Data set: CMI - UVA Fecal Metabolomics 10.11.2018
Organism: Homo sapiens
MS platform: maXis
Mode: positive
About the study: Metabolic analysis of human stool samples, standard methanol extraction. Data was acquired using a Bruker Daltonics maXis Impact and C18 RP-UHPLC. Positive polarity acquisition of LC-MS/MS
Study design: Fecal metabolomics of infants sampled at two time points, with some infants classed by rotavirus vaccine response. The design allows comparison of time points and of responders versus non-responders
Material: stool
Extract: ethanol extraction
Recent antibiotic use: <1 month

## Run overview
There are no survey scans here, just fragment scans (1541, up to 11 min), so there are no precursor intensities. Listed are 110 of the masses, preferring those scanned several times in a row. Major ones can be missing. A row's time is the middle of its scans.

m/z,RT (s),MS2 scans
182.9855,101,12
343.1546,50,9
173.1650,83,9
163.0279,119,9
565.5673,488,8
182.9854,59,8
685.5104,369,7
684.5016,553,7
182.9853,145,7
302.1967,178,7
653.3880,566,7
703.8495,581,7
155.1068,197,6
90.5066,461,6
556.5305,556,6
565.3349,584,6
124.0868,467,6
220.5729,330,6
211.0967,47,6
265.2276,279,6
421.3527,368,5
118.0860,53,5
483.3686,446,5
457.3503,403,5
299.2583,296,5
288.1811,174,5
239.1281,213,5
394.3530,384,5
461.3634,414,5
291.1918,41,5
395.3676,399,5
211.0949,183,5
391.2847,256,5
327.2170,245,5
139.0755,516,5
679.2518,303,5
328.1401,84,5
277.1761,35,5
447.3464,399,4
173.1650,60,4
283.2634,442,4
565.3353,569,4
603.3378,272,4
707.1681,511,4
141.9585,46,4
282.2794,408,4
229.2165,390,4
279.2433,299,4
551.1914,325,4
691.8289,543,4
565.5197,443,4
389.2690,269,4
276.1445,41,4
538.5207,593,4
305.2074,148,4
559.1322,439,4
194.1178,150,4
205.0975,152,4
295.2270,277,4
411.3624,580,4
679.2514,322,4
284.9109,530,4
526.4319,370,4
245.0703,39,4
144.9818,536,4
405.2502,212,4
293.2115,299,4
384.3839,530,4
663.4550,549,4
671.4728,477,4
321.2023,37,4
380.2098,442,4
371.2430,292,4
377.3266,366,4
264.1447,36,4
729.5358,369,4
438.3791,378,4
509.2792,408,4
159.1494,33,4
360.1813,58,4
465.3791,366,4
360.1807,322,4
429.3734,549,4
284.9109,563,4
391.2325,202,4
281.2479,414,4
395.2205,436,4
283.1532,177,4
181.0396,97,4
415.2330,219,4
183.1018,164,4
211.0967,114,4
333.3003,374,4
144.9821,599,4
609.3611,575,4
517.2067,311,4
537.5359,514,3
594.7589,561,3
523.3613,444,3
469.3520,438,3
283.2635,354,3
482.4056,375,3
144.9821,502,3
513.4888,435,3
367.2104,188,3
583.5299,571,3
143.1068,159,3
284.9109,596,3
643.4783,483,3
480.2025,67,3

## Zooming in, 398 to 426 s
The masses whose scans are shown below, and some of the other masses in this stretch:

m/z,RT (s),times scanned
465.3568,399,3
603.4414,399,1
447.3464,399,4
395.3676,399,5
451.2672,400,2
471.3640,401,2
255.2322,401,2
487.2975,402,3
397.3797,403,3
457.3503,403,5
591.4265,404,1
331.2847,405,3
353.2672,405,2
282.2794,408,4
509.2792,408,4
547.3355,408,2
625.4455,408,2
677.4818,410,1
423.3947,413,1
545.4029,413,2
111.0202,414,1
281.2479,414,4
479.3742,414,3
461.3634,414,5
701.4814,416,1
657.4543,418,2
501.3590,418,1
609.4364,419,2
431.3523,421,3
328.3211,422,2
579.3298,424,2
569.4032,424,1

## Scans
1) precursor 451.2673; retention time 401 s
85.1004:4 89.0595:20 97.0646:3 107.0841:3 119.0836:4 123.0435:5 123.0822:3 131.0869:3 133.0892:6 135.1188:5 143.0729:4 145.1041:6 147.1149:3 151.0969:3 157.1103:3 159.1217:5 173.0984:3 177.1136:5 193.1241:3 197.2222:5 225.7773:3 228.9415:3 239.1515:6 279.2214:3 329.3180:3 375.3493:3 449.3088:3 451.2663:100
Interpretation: Tentative composition C23H40NaO7+.

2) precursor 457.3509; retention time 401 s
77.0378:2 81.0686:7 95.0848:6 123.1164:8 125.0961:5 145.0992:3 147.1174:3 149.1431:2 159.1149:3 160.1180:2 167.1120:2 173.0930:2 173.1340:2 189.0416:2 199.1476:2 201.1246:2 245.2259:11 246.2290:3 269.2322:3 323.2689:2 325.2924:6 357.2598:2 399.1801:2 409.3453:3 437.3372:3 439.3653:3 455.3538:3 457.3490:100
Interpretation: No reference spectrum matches. No formula scored well. Losses from the precursor: CH4S to 409.3453. Fragments with one fitting formula: 125.0961 C8H13O+, 123.1164 C9H15+.

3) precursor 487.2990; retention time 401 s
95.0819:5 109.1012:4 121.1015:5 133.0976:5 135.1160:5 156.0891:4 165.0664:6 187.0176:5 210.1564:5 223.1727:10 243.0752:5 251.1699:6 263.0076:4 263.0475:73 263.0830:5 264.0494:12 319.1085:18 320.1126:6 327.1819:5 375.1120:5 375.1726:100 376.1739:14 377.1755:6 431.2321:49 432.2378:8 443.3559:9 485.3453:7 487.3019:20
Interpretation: Composition C29H44O4P+; not identified further. This scan alone may not settle the call.

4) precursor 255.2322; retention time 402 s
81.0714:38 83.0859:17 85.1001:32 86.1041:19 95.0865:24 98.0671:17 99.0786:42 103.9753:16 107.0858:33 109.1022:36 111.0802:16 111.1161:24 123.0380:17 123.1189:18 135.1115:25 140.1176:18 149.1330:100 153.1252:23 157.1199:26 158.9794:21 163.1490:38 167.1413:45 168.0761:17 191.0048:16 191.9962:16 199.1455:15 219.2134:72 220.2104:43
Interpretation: Composition C16H31O2+; not identified further. Some main peaks are unassigned, so the spectrum may be mixed.

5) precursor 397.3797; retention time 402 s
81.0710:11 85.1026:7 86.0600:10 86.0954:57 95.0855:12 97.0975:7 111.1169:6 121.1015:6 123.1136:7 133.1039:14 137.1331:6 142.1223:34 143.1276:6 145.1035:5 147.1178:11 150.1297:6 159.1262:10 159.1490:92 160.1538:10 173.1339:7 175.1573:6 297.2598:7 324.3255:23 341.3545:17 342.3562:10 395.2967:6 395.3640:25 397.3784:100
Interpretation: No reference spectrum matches. No formula scored well. Fragments with one fitting formula: 159.1490 C8H19N2O+, 142.1223 C8H16NO+, 121.1015 C9H13+, 111.1169 C8H15+, 95.0855 C7H11+, 86.0600 C4H8NO+.

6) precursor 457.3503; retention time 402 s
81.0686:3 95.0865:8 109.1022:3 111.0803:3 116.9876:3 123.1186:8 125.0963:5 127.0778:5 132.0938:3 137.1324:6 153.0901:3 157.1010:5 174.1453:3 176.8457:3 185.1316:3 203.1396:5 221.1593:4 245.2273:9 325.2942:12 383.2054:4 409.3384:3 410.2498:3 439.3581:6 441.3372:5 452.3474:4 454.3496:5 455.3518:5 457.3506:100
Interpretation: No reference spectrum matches. No formula scored well. Fragments with one fitting formula: 157.1010 C12H13+, 137.1324 C10H17+, 125.0963 C8H13O+, 111.0803 C7H11O+.

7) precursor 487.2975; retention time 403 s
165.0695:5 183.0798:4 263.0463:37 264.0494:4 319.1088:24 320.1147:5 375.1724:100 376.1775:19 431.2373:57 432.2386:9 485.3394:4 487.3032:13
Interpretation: [M+H]+ of C29H43O4P; best candidate, uncertain: CC(C)(C)c1cc2c(c(C(C)(C)C)c1)OP(=O)(O)Oc1c(cc(C(C)(C)C)cc1C(C)(C)C)C2. (p = 0.55). Likely class: Organic phosphoric acids and derivatives.
Possible structures for C29H43O4P [M+H]+ (probability): CC(C)(C)c1cc2c(c(C(C)(C)C)c1)OP(=O)(O)Oc1c(cc(C(C)(C)C)cc1C(C)(C)C)C2, p=0.55; COP1(=O)Oc2c(cc(C(C)(C)C)cc2C(C)(C)C)-c2cc(C(C)(C)C)cc(C(C)(C)C)c2O1, p=0.03; CC(C)(C)c1cc(C(C)(C)C)c2cc1Cc1cc(c(C(C)(C)C)cc1C(C)(C)C)OP(=O)(O)O2, p=0.03; not listed, p=0.39
Peak formulas, by exact mass: 375.1724 = C21H28O4P+; 319.1088 = C17H20O4P+; 263.0463 = C13H12O4P+; 183.0798 = C13H11O+; 165.0695 = C13H9+

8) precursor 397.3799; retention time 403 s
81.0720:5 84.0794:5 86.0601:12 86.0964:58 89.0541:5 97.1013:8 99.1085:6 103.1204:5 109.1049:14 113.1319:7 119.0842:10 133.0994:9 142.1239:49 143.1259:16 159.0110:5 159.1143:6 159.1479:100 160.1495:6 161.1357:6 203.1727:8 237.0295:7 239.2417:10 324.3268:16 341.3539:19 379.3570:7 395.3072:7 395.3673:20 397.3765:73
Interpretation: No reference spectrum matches. No formula scored well. Fragments with one fitting formula: 113.1319 C8H17+, 97.1013 C7H13+, 86.0964 C5H12N+, 86.0601 C4H8NO+. Commonly read as 86.0964 (leucine or isoleucine immonium), though other structures fit.

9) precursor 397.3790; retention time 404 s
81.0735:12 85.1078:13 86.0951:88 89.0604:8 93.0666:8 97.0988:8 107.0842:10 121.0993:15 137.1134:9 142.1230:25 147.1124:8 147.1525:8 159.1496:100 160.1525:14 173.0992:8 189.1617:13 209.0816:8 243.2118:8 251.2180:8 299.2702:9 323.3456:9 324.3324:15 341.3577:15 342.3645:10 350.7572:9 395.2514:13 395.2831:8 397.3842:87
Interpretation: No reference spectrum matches. No formula scored well. Fragments with one fitting formula: 147.1124 C6H15N2O2+.

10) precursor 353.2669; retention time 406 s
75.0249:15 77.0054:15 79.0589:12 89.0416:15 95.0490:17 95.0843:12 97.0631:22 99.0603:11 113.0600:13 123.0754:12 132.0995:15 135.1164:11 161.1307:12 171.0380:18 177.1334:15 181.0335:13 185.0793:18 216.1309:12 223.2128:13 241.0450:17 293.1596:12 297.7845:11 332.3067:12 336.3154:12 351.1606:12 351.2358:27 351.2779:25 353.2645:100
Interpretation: Composition C19H38NaO4+; not identified further. This ion alone may not settle the call. Some main peaks are unassigned, so the spectrum may be mixed.

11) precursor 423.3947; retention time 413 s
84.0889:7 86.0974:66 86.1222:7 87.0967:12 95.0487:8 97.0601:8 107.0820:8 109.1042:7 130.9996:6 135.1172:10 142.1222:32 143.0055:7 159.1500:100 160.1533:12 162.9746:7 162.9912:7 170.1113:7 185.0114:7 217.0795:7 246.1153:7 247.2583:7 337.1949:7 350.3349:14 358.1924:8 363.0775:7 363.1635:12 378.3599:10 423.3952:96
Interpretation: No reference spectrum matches. No formula scored well. Fragments with one fitting formula: 142.1222 C8H16NO+, 95.0487 C6H7O+.

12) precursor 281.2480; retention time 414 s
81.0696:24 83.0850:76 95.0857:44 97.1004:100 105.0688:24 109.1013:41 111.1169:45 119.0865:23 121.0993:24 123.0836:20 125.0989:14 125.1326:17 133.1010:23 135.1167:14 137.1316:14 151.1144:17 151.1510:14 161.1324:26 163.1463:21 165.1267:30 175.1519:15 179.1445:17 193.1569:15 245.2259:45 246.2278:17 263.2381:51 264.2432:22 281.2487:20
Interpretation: Likely formula C18H32O2 ([M+H]+, ion C18H33O2+). (p = 0.83). Likely class: Fatty Acyls.
Peak formulas, by exact mass: 281.2487 = C18H33O2+ (precursor); 245.2259 = C18H29+; 165.1267 = C11H17O+; 137.1316 = C10H17+; 135.1167 = C10H15+; 133.1010 = C10H13+; 125.1326 = C9H17+; 111.1169 = C8H15+; 109.1013 = C8H13+; 105.0688 = C8H9+; 97.1004 = C7H13+; 95.0857 = C7H11+; 83.0850 = C6H11+; 81.0696 = C6H9+

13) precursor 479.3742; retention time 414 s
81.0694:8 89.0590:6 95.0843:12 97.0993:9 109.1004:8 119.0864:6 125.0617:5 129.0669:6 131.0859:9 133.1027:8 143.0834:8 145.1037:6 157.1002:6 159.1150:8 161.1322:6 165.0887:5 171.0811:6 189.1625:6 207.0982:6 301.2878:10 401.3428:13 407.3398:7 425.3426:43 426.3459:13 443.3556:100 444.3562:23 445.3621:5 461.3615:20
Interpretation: Composition C29H51O5+; not identified further. This scan alone may not settle the call.

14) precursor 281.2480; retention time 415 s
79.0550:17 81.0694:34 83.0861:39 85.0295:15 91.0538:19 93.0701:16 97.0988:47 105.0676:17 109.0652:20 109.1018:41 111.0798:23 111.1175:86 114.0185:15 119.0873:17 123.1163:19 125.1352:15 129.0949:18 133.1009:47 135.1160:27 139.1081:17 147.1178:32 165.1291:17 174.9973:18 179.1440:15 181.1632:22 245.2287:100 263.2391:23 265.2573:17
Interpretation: Composition C18H33O2+; not identified further.

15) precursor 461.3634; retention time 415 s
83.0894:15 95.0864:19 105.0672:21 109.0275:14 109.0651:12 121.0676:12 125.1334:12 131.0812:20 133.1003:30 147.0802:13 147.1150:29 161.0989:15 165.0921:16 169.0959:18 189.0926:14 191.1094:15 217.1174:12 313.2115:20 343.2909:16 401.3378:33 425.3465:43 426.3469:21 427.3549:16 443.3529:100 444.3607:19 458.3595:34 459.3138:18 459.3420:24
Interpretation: Tentative composition C29H49O4+.

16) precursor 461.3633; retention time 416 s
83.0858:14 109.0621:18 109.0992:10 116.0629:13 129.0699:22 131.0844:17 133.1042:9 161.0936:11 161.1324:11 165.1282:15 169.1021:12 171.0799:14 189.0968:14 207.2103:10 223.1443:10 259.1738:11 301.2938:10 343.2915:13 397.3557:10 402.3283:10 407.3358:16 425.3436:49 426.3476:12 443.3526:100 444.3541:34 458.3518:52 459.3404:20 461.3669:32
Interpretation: Tentative composition C29H49O4+.

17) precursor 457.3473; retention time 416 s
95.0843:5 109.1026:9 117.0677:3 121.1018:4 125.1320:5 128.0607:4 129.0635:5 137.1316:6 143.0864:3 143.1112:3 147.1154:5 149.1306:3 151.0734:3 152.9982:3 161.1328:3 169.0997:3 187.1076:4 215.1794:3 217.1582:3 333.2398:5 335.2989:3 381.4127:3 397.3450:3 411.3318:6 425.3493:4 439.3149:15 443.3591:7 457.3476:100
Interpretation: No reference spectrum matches. No formula scored well. Fragments with one fitting formula: 125.1320 C9H17+.

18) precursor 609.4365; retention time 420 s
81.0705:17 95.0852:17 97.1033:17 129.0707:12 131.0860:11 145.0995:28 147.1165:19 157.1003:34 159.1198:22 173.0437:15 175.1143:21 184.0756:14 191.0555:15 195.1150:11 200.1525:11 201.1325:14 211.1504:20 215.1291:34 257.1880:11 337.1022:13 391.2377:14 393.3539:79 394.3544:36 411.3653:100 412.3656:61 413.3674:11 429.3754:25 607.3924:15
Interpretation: Composition C35H61O8+; not identified further. This scan alone may not settle the call.

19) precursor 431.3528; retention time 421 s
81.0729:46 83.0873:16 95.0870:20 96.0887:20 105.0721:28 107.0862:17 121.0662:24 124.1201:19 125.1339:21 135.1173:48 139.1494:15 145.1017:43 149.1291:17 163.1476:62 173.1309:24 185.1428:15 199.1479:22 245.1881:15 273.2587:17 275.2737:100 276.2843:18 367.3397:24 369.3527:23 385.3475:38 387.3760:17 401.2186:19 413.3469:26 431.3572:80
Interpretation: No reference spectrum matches. No formula scored well. Losses from the precursor: CH2O2 to 385.3475. Fragments with one fitting formula: 163.1476 C12H19+.

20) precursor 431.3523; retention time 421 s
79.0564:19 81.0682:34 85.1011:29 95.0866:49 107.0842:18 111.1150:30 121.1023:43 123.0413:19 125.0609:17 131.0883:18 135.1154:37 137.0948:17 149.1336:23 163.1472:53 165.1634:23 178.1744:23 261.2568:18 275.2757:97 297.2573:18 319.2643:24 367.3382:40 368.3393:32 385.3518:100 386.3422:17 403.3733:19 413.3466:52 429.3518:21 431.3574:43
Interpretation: Composition C28H47O3+; not identified further.

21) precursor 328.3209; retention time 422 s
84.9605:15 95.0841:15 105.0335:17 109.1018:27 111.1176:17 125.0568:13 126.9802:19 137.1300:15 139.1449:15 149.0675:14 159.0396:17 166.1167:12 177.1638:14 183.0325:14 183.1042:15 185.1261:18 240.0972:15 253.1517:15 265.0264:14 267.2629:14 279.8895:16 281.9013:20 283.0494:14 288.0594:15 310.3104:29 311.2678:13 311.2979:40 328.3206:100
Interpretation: Tentative composition C20H42NO2+. Some main peaks are unassigned, so the spectrum may be mixed.

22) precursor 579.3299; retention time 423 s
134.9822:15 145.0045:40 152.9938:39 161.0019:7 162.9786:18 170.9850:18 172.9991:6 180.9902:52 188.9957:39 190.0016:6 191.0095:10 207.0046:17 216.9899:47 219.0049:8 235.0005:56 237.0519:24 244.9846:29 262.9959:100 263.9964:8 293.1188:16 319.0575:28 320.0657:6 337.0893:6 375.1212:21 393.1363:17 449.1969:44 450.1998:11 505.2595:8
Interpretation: Tentative composition C28H52O10P+. (p = 0.67).
Peak formulas, by exact mass: 244.9846 = C8H6O7P+; 237.0519 = C8H14O6P+; 235.0005 = C7H8O7P+; 219.0049 = C7H8O6P+; 216.9899 = C7H6O6P+; 207.0046 = C6H8O6P+; 191.0095 = C6H8O5P+; 180.9902 = C4H6O6P+; 172.9991 = C6H6O4P+; 162.9786 = C4H4O5P+; 152.9938 = C3H6O5P+; 145.0045 = C5H6O3P+

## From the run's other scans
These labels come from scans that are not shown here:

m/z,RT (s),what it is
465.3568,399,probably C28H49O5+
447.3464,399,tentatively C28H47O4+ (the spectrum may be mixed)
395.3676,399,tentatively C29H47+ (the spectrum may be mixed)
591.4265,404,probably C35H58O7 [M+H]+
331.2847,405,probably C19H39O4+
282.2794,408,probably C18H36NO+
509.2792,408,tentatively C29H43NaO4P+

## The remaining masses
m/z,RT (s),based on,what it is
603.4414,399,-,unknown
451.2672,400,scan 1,tentatively C23H40NaO7+
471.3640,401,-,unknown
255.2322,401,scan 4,probably C16H31O2+ (the spectrum may be mixed)
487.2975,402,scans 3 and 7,"tentatively CC(C)(C)c1cc2c(c(C(C)(C)C)c1)OP(=O)(O)Oc1c(cc(C(C)(C)C)cc1C(C)(C)C)C2, C29H43O4P [M+H]+, usually a lab contaminant"
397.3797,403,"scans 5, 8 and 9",unknown
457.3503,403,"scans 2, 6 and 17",unknown
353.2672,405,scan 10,probably C19H38NaO4+ (the spectrum may be mixed)
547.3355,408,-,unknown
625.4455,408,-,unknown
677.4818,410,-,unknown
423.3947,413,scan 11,unknown
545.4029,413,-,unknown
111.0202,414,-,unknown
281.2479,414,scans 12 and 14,probably C18H32O2 [M+H]+
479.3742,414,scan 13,probably C29H51O5+
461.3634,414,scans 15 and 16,tentatively C29H49O4+
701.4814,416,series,"probably an ethoxylated polymer, one of a series 44.026 Da apart in neutral mass"
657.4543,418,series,"probably an ethoxylated polymer, one of a series 44.026 Da apart in neutral mass"
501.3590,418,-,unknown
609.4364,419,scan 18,probably C35H61O8+
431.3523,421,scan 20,probably C28H47O3+
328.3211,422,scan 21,tentatively C20H42NO2+ (the spectrum may be mixed)
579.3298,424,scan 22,tentatively C28H52O10P+
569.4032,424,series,"probably an ethoxylated polymer, one of a series 44.026 Da apart in neutral mass"